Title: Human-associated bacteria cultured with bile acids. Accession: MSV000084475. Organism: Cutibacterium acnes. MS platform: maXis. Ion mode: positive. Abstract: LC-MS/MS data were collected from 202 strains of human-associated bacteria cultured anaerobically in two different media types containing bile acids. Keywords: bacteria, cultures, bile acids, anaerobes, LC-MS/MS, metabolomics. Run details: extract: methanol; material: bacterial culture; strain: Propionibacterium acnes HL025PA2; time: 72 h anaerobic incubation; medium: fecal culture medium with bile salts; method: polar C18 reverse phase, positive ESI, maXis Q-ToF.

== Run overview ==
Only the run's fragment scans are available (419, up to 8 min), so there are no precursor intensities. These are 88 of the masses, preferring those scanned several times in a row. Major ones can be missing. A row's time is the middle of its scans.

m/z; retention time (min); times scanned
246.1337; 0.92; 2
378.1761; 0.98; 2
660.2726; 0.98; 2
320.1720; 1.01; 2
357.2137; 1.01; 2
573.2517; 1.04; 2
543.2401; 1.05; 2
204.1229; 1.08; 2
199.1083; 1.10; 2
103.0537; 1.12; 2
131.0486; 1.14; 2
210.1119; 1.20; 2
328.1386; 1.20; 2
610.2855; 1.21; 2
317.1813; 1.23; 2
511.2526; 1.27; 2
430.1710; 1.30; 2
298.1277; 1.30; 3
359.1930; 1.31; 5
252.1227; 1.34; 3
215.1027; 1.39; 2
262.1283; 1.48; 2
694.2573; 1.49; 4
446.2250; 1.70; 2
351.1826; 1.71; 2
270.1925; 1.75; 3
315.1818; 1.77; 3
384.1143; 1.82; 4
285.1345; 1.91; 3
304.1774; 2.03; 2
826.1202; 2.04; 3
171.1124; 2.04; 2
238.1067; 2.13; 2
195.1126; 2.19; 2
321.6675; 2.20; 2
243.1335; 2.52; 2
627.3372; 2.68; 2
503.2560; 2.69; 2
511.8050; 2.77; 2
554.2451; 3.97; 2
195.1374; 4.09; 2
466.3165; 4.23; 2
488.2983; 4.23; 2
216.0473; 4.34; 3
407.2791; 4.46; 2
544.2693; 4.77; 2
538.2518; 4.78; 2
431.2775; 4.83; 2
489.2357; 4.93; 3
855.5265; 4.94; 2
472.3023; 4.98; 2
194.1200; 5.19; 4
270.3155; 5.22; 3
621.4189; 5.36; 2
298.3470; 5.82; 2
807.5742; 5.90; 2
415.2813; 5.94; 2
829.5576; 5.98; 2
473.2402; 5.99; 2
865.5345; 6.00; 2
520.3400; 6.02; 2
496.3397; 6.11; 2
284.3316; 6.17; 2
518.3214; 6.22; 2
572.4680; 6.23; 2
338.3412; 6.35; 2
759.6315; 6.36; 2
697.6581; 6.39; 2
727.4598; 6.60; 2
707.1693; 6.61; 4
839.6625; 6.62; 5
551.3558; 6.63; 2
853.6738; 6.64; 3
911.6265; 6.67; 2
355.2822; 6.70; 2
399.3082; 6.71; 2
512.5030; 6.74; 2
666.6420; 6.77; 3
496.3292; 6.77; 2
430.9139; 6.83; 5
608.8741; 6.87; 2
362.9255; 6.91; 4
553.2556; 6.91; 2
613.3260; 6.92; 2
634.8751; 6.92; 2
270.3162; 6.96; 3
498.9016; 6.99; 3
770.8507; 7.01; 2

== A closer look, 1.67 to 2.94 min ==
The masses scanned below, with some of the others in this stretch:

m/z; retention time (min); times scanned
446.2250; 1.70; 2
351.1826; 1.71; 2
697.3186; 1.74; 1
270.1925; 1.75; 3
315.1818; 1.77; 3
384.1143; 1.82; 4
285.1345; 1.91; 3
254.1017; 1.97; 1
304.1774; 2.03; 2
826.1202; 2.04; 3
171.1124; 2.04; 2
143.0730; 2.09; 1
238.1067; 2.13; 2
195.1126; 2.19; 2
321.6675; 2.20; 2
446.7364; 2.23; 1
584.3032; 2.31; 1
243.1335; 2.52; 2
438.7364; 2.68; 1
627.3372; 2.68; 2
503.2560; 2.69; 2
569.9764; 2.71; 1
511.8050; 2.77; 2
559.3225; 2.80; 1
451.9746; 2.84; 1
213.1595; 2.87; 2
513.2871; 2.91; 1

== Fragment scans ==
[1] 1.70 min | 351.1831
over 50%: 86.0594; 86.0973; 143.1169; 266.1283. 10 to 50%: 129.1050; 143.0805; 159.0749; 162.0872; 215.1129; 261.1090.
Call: Tentative composition C19H28ClN2O2+. This scan alone may not settle the call.

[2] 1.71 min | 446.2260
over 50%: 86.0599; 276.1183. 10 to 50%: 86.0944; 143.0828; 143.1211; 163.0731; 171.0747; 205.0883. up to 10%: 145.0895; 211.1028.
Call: C18H32N5O8+; most likely C18H31N5O8 as [M+H]+. No structure assigned. This scan alone may not settle the call.
Assigned peaks:
- 86.0599: C4H8NO+
- 163.0731: C8H9N3O+•
- 171.0747: C5H9N5O2+•
- 205.0883: C15H11N+•
- 211.1028: C5H15N4O5+
- 276.1183: C10H18N3O6+
Candidates for C18H31N5O8 [M+H]+, with the chance of each:
- CC(C)CC(NC(=O)CN)C(=O)N1CC(O)CC1C(=O)NCC(=O)NC(CO)C(=O)O (in silico) (7%)
- CCC(C)C(NC(=O)CN)C(=O)N1CC(O)CC1C(=O)NCC(=O)NC(CO)C(=O)O (in silico) (3%)
- not listed (90%)

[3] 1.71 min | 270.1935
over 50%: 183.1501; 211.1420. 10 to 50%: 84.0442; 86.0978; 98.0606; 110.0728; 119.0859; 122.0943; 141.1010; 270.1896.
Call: Tentative composition C12H24N5O2+.
Assigned peaks:
- 84.0442: C4H6NO+
- 98.0606: C5H8NO+
- 119.0859: C9H11+
- 183.1501: C10H19N2O+ (C2H5N3O lost)
- 211.1420: C9H17N5O+•
- 270.1896: C12H24N5O2+ precursor
Candidates for C12H23N5O2 [M+H]+, with the chance of each:
- cyclo(L-Leu-Arg), CC(C)CC1NC(=O)C(CCCNC(=N)N)NC1=O (32%)
- not listed (68%)

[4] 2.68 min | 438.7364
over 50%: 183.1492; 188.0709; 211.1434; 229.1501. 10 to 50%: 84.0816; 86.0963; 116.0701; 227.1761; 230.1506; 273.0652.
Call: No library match. No confident formula. By mass alone: 116.0701 C5H10NO2+, 86.0963 C5H12N+, 84.0816 C5H10N+. Commonly read as 86.0963 (leucine or isoleucine immonium), 84.0816 (lysine or pipecolate immonium), though other structures fit.

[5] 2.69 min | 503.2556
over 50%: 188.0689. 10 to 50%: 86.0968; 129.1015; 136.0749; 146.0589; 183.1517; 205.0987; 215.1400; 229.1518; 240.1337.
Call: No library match. No confident formula. By mass alone: 86.0968 C5H12N+. Commonly read as 86.0968 (leucine or isoleucine immonium), though other structures fit.

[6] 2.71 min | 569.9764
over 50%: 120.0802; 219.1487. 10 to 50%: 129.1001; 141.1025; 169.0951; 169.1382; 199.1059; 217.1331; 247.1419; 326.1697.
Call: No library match. No confident formula. By mass alone: 141.1025 C7H13N2O+, 120.0802 C8H10N+. Commonly read as 120.0802 (phenylalanine immonium), though other structures fit.

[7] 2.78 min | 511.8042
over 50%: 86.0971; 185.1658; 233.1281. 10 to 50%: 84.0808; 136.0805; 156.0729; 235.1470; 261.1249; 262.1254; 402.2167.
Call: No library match. No confident formula. By mass alone: 86.0971 C5H12N+, 84.0808 C5H10N+. Commonly read as 86.0971 (leucine or isoleucine immonium), 84.0808 (lysine or pipecolate immonium), though other structures fit.

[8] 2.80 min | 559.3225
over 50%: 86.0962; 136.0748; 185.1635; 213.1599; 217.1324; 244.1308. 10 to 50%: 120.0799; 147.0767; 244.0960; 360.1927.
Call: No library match. No confident formula. By mass alone: 120.0799 C8H10N+, 86.0962 C5H12N+. Commonly read as 120.0799 (phenylalanine immonium), 86.0962 (leucine or isoleucine immonium), though other structures fit.

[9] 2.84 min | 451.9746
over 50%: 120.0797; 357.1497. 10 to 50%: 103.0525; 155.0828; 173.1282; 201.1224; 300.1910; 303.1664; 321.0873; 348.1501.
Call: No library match. No confident formula.

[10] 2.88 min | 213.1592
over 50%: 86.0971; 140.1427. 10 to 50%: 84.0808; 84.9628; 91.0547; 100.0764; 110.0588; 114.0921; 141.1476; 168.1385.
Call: Tentative composition C11H21N2O2+. Class: Carboxylic acids and derivatives.
Assigned peaks:
- 84.0808: C5H10N+
- 86.0971: C5H12N+
- 91.0547: C7H7+
- 100.0764: C5H10NO+
- 114.0921: C6H12NO+ (C5H9NO lost)
- 140.1427: C9H18N+ (C2H3NO2 lost)
- 168.1385: C10H18NO+ (CH3NO lost)
Candidates for C11H20N2O2 [M+H]+, with the chance of each:
- 3-[(2S)-butan-2-yl]-6-propan-2-ylpiperazine-2,5-dione, CCC(C)C1NC(=O)C(C(C)C)NC1=O (12%)
- 3,3,6-triethyl-6-methylpiperazine-2,5-dione, CCC1(C)NC(=O)C(CC)(CC)NC1=O (3%)
- not listed (85%)

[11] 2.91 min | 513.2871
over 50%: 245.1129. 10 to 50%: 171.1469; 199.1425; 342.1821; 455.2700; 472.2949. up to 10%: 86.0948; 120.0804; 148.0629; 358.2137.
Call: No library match. No confident formula. By mass alone: 120.0804 C8H10N+.

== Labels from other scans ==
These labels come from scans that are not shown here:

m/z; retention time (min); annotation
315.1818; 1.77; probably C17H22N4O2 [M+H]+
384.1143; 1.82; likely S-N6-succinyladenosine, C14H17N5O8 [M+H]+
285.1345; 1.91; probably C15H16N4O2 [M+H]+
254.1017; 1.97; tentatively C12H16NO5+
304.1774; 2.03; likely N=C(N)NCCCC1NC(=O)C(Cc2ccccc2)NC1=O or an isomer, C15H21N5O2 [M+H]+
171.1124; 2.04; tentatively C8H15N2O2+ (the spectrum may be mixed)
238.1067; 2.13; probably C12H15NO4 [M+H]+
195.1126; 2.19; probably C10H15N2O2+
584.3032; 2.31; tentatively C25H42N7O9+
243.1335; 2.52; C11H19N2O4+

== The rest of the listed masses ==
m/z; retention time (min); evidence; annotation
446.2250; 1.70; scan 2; probably C18H31N5O8 [M+H]+
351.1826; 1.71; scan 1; tentatively C19H28ClN2O2+
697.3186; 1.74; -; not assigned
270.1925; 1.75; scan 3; tentatively C12H24N5O2+
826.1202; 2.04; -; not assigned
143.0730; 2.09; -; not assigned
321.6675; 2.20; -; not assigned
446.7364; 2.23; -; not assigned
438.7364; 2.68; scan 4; not assigned
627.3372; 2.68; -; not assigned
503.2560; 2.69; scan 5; not assigned
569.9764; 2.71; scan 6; not assigned
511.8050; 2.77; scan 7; not assigned
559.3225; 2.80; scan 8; not assigned
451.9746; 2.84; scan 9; not assigned
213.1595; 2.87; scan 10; tentatively C11H21N2O2+
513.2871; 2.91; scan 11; not assigned